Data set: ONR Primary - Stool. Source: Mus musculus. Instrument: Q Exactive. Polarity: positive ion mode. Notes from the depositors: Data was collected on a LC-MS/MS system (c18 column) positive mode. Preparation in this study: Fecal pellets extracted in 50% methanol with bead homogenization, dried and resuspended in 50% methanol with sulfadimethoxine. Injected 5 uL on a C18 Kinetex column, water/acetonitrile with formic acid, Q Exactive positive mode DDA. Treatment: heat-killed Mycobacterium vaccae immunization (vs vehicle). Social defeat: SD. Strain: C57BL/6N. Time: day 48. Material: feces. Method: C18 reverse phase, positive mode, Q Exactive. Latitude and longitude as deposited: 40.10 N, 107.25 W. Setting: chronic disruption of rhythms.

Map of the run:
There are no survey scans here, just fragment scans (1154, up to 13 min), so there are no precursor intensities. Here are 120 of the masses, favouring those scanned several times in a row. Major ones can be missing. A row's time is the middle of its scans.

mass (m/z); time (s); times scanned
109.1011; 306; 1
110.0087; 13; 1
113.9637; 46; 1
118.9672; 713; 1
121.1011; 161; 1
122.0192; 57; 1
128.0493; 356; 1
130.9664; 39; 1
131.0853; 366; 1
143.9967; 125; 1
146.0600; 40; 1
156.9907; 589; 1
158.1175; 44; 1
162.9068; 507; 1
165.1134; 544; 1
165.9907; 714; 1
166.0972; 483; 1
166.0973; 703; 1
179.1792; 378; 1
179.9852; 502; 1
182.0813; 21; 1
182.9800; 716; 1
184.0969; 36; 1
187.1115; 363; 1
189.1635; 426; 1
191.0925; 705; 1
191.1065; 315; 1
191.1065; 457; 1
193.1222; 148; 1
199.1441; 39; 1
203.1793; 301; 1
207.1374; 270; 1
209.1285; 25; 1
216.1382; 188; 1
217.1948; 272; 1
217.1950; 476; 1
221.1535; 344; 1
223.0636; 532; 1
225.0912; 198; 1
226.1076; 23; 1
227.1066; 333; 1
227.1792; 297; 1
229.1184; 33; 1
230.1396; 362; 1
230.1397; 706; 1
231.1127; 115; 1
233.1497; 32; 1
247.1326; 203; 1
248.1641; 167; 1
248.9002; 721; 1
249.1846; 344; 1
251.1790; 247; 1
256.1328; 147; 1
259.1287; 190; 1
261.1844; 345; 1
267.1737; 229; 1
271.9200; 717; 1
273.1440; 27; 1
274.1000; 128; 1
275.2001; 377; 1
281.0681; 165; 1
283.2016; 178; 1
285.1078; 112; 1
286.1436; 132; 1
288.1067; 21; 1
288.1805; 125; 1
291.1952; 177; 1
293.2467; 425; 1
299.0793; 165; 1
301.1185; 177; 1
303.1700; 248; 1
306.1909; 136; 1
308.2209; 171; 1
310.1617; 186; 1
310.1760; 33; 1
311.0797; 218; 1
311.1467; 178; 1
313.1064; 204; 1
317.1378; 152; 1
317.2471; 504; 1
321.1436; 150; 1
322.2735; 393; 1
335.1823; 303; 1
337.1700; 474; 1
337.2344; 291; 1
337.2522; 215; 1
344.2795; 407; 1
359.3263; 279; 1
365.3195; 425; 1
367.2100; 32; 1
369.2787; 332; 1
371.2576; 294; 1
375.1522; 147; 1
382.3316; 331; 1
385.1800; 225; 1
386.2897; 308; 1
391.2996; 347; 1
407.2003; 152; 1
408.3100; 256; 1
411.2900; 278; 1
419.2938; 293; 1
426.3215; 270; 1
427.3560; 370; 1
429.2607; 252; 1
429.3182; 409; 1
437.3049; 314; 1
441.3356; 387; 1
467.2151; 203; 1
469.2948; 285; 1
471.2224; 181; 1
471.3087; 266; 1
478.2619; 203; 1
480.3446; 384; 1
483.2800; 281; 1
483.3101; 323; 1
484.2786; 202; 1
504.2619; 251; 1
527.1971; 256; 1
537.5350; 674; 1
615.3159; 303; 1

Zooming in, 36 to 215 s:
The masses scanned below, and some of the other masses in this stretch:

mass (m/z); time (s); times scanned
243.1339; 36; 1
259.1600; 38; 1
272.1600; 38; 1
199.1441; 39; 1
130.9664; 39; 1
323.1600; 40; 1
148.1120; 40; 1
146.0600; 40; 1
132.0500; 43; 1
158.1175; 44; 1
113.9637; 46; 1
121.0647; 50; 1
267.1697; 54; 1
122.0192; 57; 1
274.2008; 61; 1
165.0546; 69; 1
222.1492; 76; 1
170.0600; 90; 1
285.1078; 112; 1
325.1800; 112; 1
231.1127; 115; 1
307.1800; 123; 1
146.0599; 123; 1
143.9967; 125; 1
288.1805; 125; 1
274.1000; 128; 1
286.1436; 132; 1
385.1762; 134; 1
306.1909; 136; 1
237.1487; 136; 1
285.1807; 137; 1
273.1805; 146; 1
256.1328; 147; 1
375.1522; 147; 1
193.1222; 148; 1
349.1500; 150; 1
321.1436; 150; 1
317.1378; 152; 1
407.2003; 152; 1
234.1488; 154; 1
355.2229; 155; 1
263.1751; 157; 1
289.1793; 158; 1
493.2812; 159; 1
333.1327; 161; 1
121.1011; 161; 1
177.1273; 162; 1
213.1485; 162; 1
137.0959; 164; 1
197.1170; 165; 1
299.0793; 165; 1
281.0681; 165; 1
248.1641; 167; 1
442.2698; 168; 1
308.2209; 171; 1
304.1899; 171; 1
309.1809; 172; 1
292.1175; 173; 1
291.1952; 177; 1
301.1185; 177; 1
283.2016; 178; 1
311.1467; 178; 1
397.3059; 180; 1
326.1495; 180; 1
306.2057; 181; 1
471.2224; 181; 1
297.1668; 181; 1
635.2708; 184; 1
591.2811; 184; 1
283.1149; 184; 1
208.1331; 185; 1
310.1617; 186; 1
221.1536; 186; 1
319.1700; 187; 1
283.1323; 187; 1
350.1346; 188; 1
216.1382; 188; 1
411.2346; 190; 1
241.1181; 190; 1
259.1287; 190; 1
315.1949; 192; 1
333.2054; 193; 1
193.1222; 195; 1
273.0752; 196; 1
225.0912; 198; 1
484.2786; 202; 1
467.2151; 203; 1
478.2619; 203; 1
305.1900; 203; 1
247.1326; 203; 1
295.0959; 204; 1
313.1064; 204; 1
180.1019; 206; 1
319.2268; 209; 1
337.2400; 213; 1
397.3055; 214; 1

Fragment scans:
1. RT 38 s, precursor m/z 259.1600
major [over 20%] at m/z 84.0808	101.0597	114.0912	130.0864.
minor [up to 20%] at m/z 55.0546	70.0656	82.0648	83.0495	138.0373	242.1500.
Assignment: Fragments with one fitting formula: 114.0912 C6H12NO+, 84.0808 C5H10N+, 82.0648 C5H8N+, 70.0656 C4H8N+, 55.0546 C4H7+. Possible markers: 84.0808 (lysine or pipecolate immonium), 70.0656 (proline immonium). Formula: undetermined. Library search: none.

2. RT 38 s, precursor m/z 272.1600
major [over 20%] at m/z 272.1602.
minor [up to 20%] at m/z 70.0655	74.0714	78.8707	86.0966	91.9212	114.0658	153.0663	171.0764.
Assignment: Best ion formula, uncertain: C12H22N3O4+.
Peak formulas, by exact mass:
- m/z 272.1602 precursor
- m/z 171.0764 C7H11N2O3+ loss of C5H11NO
- m/z 153.0663 C7H9N2O2+ loss of C5H13NO2
- m/z 114.0658 C4H8N3O+ loss of C8H14O3
- m/z 86.0966 C5H12N+ loss of C7H10N2O4
- m/z 70.0655 C4H8N+

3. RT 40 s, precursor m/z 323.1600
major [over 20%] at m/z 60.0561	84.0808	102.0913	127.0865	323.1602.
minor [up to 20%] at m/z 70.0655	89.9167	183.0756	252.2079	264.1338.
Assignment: Fragments with one fitting formula: 127.0865 C6H11N2O+, 102.0913 C5H12NO+, 84.0808 C5H10N+, 70.0655 C4H8N+. Possible markers: 84.0808 (lysine or pipecolate immonium). Formula: undetermined. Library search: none.

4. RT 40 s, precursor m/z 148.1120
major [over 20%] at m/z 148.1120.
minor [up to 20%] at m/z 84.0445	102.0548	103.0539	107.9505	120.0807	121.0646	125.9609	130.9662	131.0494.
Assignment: Ion formula C10H14N+; adduct and structure open. Possibly formed in the source.

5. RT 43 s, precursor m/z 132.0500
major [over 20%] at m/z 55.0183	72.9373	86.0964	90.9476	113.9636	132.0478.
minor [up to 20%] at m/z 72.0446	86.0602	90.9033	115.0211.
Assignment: Best ion formula, uncertain: C5H10NOS+. Much of the strong signal is not assigned to this ion.

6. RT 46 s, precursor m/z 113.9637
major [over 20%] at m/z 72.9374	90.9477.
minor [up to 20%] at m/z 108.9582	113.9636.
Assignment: Likely iron adduct ion: FeC2H4NO+.

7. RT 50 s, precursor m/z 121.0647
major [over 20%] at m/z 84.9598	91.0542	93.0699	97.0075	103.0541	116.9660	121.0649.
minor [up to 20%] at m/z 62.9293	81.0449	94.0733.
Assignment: Ion formula C8H9O+; adduct and structure open. A better scan would help confirm this.
Peak formulas, by exact mass:
- m/z 121.0649 precursor
- m/z 103.0541 C8H7+ loss of H2O
- m/z 93.0699 C7H9+ loss of CO
- m/z 91.0542 C7H7+ loss of CH2O

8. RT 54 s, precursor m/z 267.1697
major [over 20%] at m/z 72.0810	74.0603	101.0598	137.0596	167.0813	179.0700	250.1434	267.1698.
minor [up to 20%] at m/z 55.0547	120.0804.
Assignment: [M+H]+ of C14H22N2O3; best candidate, uncertain: COc1cc(CCC(=O)NCCCCN)ccc1O. Class: Phenols.
Peak formulas, by exact mass:
- m/z 267.1698 precursor
- m/z 250.1434 C14H20NO3+ loss of NH3
- m/z 179.0700 C10H11O3+ loss of C4H12N2
- m/z 167.0813 C8H11N2O2+ loss of C6H12O
- m/z 137.0596 C8H9O2+ loss of C6H14N2O
- m/z 120.0804 C8H10N+ loss of C6H13NO3
- m/z 101.0598 C5H9O2+ loss of C9H14N2O
- m/z 74.0603 C3H8NO+ loss of C11H15NO2
- m/z 72.0810 C4H10N+ loss of C10H13NO3
- m/z 55.0547 C4H7+
Candidates for C14H22N2O3 [M+H]+, with the chance of each:
- 61% COc1cc(CCC(=O)NCCCCN)ccc1O
- 39% other

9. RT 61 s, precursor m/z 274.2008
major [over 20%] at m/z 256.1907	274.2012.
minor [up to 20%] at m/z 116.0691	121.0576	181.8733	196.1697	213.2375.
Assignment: Best ion formula, uncertain: C14H28NO4+.
Peak formulas, by exact mass:
- m/z 274.2012 precursor
- m/z 256.1907 C14H26NO3+ loss of H2O
- m/z 196.1697 C12H22NO+ loss of C2H6O3

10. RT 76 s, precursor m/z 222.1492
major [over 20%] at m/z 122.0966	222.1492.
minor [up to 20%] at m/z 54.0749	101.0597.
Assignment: Best ion formula, uncertain: C13H20NO2+. A better scan would help confirm this.
Peak formulas, by exact mass:
- m/z 222.1492 precursor
- m/z 122.0966 C8H12N+ loss of C5H8O2
- m/z 101.0597 C5H9O2+ loss of C8H11N

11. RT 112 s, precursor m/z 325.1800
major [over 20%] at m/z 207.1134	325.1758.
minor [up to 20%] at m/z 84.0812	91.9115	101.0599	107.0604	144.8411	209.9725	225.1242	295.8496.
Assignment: Fragments with one fitting formula: 107.0604 C6H7N2+, 101.0599 C5H9O2+, 84.0812 C5H10N+. Formula: undetermined. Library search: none.

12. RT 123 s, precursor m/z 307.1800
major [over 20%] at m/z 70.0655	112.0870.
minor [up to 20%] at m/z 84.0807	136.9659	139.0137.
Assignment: Fragments with one fitting formula: 112.0870 C5H10N3+, 70.0655 C4H8N+. Possible markers: 70.0655 (proline immonium). Formula: undetermined. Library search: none.

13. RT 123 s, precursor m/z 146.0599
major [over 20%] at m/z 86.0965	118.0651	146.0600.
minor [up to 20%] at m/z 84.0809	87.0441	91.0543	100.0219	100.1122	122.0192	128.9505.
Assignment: Best ion formula, uncertain: C9H8NO+.

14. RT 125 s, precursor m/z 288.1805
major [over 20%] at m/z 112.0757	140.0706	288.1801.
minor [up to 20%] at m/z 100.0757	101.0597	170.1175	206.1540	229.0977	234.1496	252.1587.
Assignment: Ion C14H26NO5+, likely [M+H]+ of C14H25NO5; structure open. A better scan would help confirm this.
Peak formulas, by exact mass:
- m/z 288.1801 precursor
- m/z 252.1587 C14H22NO3+ loss of 2 H2O
- m/z 234.1496 C14H20NO2+ loss of 3 H2O
- m/z 206.1540 C13H20NO+
- m/z 170.1175 C9H16NO2+ loss of C5H10O3
- m/z 140.0706 C7H10NO2+ loss of C7H16O3
- m/z 112.0757 C6H10NO+ loss of C8H16O4
- m/z 101.0597 C5H9O2+ loss of C9H17NO3
- m/z 100.0757 C5H10NO+ loss of C9H16O4

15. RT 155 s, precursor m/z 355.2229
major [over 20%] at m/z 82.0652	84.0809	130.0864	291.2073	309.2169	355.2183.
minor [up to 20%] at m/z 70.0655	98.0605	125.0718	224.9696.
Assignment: Ion C18H31N2O5+, likely [M+H]+ of C18H30N2O5; structure open. A better scan would help confirm this.
Peak formulas, by exact mass:
- m/z 309.2169 C17H29N2O3+ loss of CH2O2
- m/z 291.2073 C17H27N2O2+ loss of CH2O2 + H2O
- m/z 130.0864 C6H12NO2+
- m/z 125.0718 C6H9N2O+
- m/z 98.0605 C5H8NO+
- m/z 84.0809 C5H10N+
- m/z 82.0652 C5H8N+
- m/z 70.0655 C4H8N+

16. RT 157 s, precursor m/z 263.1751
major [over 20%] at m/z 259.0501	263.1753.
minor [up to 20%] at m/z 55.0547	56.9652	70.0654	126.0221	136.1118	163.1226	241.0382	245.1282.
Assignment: Fragments with one fitting formula: 163.1226 C10H15N2+, 136.1118 C9H14N+, 70.0654 C4H8N+, 55.0547 C4H7+. Possible markers: 70.0654 (proline immonium). Formula: undetermined. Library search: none.

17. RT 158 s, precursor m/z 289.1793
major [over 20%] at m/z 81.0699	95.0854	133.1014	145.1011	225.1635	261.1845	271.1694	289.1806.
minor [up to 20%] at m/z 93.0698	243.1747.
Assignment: Neutral losses: H2O to 271.1694, CO to 261.1845, CH2O2 to 243.1747, CH2O2 + H2O to 225.1635. Fragments with one fitting formula: 145.1011 C11H13+, 133.1014 C10H13+, 95.0854 C7H11+, 93.0698 C7H9+, 81.0699 C6H9+. Formula: undetermined. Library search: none.

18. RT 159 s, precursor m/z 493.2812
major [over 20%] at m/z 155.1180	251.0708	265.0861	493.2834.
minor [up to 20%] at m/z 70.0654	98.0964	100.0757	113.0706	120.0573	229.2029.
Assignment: Tentatively O=C1C2c3cc(ccc3OC2c2ccc(O)cc2)C2CC(O)=NCCCN1CCCCNCCCN2 or a related isomer (C28H36N4O4, [M+H]+).
Peak formulas, by exact mass:
- m/z 493.2834 precursor
- m/z 265.0861 C17H13O3+
- m/z 251.0708 C16H11O3+
- m/z 229.2029 C11H25N4O+
- m/z 155.1180 C8H15N2O+
- m/z 120.0573 C8H8O+•
- m/z 113.0706 C5H9N2O+
- m/z 100.0757 C5H10NO+
- m/z 98.0964 C6H12N+
- m/z 70.0654 C4H8N+
Candidates for C28H36N4O4 [M+H]+, with the chance of each:
- 35% O=C1C2c3cc(ccc3OC2c2ccc(O)cc2)C2CC(O)=NCCCN1CCCCNCCCN2
- 12% O=C1CC2NCCCNCCCCN(CCCN1)C(=O)C=Cc1ccc(O)c(c1)Oc1ccc2cc1
- 11% O=C1CC2NCCCNCCCCN(CCCN1)C(=O)C1c3c(cccc32)OC1c1ccc(O)cc1
- 6% O=C1CC2NCCCCNCCCN(CCCN1)C(=O)C1c3cc2ccc3OC1c1ccc(O)cc1
- 36% other

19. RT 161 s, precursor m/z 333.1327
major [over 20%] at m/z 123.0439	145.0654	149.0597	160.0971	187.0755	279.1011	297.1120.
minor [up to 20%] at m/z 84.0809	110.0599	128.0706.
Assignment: Neutral losses: 2 H2O to 297.1120, 3 H2O to 279.1011, C6H10O4 to 187.0755. Fragments with one fitting formula: 160.0971 C7H14NO3+, 128.0706 C6H10NO2+, 123.0439 C7H7O2+, 110.0599 C6H8NO+, 84.0809 C5H10N+. Possible markers: 84.0809 (lysine or pipecolate immonium). Formula: undetermined. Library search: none.

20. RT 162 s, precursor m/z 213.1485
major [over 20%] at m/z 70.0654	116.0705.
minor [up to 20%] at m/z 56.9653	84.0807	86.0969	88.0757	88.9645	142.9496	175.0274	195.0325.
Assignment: Formula: undetermined. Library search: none.

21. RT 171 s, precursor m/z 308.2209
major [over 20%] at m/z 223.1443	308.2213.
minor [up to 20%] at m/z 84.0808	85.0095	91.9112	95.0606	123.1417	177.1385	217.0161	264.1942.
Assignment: Fragments with one fitting formula: 95.0606 C5H7N2+, 84.0808 C5H10N+. Possible markers: 84.0808 (lysine or pipecolate immonium). Formula: undetermined. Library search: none.

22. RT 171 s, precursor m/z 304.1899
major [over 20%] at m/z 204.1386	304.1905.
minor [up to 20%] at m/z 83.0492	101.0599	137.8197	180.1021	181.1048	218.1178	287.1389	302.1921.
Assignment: Best ion formula, uncertain: C18H26NO3+.
Peak formulas, by exact mass:
- m/z 304.1905 precursor
- m/z 218.1178 C13H16NO2+ loss of C5H10O
- m/z 204.1386 C13H18NO+ loss of C5H8O2
- m/z 180.1021 C10H14NO2+ loss of C8H12O
- m/z 101.0599 C5H9O2+
- m/z 83.0492 C5H7O+

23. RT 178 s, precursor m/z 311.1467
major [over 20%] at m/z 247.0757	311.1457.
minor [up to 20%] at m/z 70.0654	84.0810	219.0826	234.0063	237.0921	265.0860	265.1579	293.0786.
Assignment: Fragments with one fitting formula: 84.0810 C5H10N+, 70.0654 C4H8N+. Formula: undetermined. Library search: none.

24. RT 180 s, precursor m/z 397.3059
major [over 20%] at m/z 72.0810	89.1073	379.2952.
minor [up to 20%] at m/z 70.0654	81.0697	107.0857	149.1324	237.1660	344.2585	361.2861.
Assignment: Ion C22H41N2O4+, likely [M+H]+ of C22H40N2O4; structure open.
Peak formulas, by exact mass:
- m/z 379.2952 C22H39N2O3+ loss of H2O
- m/z 361.2861 C22H37N2O2+ loss of 2 H2O
- m/z 344.2585 C22H34NO2+ loss of 2 H2O + NH3
- m/z 149.1324 C11H17+
- m/z 107.0857 C8H11+
- m/z 89.1073 C4H13N2+
- m/z 81.0697 C6H9+
- m/z 72.0810 C4H10N+
- m/z 70.0654 C4H8N+

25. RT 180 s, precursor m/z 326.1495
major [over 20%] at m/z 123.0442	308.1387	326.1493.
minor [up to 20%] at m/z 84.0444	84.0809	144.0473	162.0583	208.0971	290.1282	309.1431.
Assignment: Ion C18H20N3O3+, likely [M+H]+ of C18H19N3O3; structure open.
Peak formulas, by exact mass:
- m/z 326.1493 precursor
- m/z 308.1387 C18H18N3O2+ loss of H2O
- m/z 290.1282 C18H16N3O+ loss of 2 H2O
- m/z 208.0971 C11H14NO3+ loss of C7H6N2
- m/z 123.0442 C7H7O2+
- m/z 84.0809 C5H10N+
- m/z 84.0444 C4H6NO+
Candidates for C18H19N3O3 [M+H]+, with the chance of each:
- 20% Cc1cc(C(=O)Nc2c(C)n(C)n(-c3ccccc3)c2=O)c(C)o1
- 80% other

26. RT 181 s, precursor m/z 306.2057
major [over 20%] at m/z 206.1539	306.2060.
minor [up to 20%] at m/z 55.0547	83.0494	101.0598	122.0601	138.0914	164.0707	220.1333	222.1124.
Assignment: Ion formula C18H28NO3+; adduct and structure open.
Peak formulas, by exact mass:
- m/z 306.2060 precursor
- m/z 222.1124 C12H16NO3+ loss of C6H12
- m/z 220.1333 C13H18NO2+ loss of C5H10O
- m/z 206.1539 C13H20NO+ loss of C5H8O2
- m/z 164.0707 C9H10NO2+ loss of C9H18O
- m/z 138.0914 C8H12NO+ loss of C10H16O2
- m/z 122.0601 C7H8NO+ loss of C11H20O2
- m/z 101.0598 C5H9O2+
- m/z 83.0494 C5H7O+
- m/z 55.0547 C4H7+

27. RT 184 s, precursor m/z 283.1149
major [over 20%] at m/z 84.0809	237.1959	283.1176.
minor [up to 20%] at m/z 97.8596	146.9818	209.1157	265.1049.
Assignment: Neutral losses: H2O to 265.1049, C2H2O3 to 209.1157. Fragments with one fitting formula: 84.0809 C5H10N+. Possible markers: 84.0809 (lysine or pipecolate immonium). Formula: undetermined. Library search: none.

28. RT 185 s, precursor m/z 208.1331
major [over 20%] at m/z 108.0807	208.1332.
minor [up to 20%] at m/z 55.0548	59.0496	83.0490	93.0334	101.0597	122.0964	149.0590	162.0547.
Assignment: Ion formula C12H18NO2+; adduct and structure open.
Peak formulas, by exact mass:
- m/z 208.1332 precursor
- m/z 122.0964 C8H12N+ loss of C4H6O2
- m/z 108.0807 C7H10N+ loss of C5H8O2
- m/z 101.0597 C5H9O2+ loss of C7H9N
- m/z 83.0490 C5H7O+ loss of C7H11NO
- m/z 55.0548 C4H7+ loss of C8H11NO2

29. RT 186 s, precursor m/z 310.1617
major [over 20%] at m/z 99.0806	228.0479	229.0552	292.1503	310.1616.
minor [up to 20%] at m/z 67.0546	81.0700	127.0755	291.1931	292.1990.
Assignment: Fragments with one fitting formula: 127.0755 C7H11O2+, 99.0806 C6H11O+, 81.0700 C6H9+, 67.0546 C5H7+. Formula: undetermined. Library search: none.

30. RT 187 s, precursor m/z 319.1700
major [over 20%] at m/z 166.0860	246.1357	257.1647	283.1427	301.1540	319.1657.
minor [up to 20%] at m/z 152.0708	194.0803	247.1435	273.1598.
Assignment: Formula: undetermined. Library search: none.

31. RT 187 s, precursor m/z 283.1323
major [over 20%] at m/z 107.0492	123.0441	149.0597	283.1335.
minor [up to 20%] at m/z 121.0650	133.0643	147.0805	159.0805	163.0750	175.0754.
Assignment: Ion formula C18H19O3+; adduct and structure open.
Peak formulas, by exact mass:
- m/z 283.1335 precursor
- m/z 175.0754 C11H11O2+ loss of C7H8O
- m/z 163.0750 C10H11O2+ loss of C8H8O
- m/z 159.0805 C11H11O+ loss of C7H8O2
- m/z 149.0597 C9H9O2+ loss of C9H10O
- m/z 147.0805 C10H11O+ loss of C8H8O2
- m/z 133.0643 C9H9O+ loss of C9H10O2
- m/z 123.0441 C7H7O2+ loss of C11H12O
- m/z 121.0650 C8H9O+ loss of C10H10O2
- m/z 107.0492 C7H7O+ loss of C11H12O2

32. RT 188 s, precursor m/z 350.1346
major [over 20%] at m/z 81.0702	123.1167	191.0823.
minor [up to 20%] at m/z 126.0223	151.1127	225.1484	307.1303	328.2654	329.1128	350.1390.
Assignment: Neutral losses: HNCO to 307.1303. Fragments with one fitting formula: 123.1167 C9H15+, 81.0702 C6H9+. Formula: undetermined. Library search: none.

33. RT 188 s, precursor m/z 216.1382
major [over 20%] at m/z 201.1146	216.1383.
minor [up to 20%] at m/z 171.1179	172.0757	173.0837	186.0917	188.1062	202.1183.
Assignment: Ion C14H18NO+, likely [M+H]+ of C14H17NO; structure open.
Peak formulas, by exact mass:
- m/z 216.1383 precursor
- m/z 201.1146 C13H15NO+•
- m/z 188.1062 C12H14NO+ loss of C2H4
Candidates for C14H17NO [M+H]+, with the chance of each:
- 6% 6-methoxy-4a-methyl-1,2,3,4-tetrahydrocarbazole, COc1ccc2c(c1)C1(C)CCCCC1=N2
- 5% 7-methoxy-9-methyl-1,2,3,4-tetrahydrocarbazole, COc1ccc2c3c(n(C)c2c1)CCCC3
- 5% 8-methoxy-5-methyl-2,3,4,9-tetrahydro-1H-carbazole, COc1ccc(C)c2c3c([nH]c12)CCCC3
- 4% COc1cc2c3c(c1)c(C)c(C)n3CCC2
- 4% 8-methoxy-9-methyl-1,2,3,4-tetrahydrocarbazole, COc1cccc2c3c(n(C)c12)CCCC3
- 76% other

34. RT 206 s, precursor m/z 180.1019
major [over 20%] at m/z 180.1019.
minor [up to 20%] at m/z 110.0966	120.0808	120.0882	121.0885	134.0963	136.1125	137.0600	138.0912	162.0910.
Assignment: Ion formula C10H14NO2+; adduct and structure open.
Peak formulas, by exact mass:
- m/z 180.1019 precursor
- m/z 162.0910 C10H12NO+ loss of H2O
- m/z 138.0912 C8H12NO+ loss of C2H2O
- m/z 137.0600 C8H9O2+ loss of C2H5N
- m/z 136.1125 C9H14N+ loss of CO2
- m/z 134.0963 C9H12N+ loss of CH2O2
- m/z 121.0885 C8H11N+•
- m/z 120.0808 C8H10N+ loss of C2H4O2
- m/z 110.0966 C7H12N+ loss of C3H2O2

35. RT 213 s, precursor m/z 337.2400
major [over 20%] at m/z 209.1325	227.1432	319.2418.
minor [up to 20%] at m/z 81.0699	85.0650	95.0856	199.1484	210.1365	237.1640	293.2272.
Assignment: Fragments with one fitting formula: 95.0856 C7H11+, 85.0650 C5H9O+, 81.0699 C6H9+. Formula: undetermined. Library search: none.

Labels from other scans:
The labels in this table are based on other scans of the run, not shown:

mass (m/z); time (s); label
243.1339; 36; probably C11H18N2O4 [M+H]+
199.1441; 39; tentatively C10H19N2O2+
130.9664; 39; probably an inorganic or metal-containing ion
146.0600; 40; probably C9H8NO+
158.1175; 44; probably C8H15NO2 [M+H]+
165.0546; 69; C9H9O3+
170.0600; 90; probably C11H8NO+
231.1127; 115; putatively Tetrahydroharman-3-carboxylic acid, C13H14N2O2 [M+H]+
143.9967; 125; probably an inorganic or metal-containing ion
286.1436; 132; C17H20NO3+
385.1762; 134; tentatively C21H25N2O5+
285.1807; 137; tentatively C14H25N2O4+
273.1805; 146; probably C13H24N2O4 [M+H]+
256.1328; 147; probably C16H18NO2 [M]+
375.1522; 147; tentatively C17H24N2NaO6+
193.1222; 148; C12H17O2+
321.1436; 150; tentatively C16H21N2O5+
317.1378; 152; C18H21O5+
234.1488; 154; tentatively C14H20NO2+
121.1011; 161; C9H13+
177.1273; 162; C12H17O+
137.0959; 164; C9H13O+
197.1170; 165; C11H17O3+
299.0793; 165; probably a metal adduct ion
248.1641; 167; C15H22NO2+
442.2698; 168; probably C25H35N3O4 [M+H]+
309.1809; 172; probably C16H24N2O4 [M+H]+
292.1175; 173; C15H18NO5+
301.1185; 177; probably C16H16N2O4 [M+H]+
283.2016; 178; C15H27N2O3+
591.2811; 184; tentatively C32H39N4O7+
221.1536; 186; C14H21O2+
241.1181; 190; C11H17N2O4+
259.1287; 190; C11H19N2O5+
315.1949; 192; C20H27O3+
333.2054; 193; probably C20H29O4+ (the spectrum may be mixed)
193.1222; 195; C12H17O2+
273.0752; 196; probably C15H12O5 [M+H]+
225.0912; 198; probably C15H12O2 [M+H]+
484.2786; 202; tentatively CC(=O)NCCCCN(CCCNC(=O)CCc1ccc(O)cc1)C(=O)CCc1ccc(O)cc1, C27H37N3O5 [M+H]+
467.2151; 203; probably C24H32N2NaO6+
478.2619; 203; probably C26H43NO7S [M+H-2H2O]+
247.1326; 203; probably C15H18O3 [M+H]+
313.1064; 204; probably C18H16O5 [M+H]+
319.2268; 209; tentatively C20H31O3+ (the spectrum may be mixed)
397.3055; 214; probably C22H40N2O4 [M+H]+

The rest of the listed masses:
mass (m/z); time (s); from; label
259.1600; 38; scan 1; unlabelled
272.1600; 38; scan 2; tentatively C12H22N3O4+
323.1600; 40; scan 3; unlabelled
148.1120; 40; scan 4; probably C10H14N+
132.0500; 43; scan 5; tentatively C5H10NOS+ (the spectrum may be mixed)
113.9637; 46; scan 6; probably an iron adduct ion
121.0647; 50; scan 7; probably C8H9O+
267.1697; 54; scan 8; tentatively COc1cc(CCC(=O)NCCCCN)ccc1O, C14H22N2O3 [M+H]+
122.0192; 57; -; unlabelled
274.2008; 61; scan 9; tentatively C14H28NO4+
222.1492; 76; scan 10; tentatively C13H20NO2+
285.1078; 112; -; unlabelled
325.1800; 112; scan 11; unlabelled
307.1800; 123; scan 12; unlabelled
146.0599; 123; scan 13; tentatively C9H8NO+
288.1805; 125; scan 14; probably C14H25NO5 [M+H]+
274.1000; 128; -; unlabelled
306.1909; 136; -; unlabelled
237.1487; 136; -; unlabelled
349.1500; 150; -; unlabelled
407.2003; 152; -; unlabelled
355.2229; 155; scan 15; probably C18H30N2O5 [M+H]+
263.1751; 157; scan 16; unlabelled
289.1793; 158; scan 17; unlabelled
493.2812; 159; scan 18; tentatively O=C1C2c3cc(ccc3OC2c2ccc(O)cc2)C2CC(O)=NCCCN1CCCCNCCCN2 or an isomer, C28H36N4O4 [M+H]+
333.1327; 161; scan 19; unlabelled
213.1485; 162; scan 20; unlabelled
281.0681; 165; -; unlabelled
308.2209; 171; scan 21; unlabelled
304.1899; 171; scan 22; tentatively C18H26NO3+
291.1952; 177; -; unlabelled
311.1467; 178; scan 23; unlabelled
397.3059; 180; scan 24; probably C22H40N2O4 [M+H]+
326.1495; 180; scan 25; probably C18H19N3O3 [M+H]+
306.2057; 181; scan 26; C18H28NO3+
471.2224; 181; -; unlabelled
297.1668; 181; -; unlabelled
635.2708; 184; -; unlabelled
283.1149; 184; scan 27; unlabelled
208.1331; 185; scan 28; C12H18NO2+
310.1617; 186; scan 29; unlabelled
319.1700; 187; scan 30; unlabelled
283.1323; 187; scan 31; C18H19O3+
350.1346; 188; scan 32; unlabelled
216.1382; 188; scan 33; probably C14H17NO [M+H]+
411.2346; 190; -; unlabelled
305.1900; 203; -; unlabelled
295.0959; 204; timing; probably [M+H-H2O]+ of the molecule that gives 313.1064 (C18H16O5)
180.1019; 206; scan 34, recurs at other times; C10H14NO2+ (perhaps background, or a peak's tail)
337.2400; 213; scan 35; unlabelled

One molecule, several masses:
- At 204 s, 2 masses probably come from one molecule, C18H16O5: 313.1064 [M+H]+ and 295.0959 [M+H-H2O]+.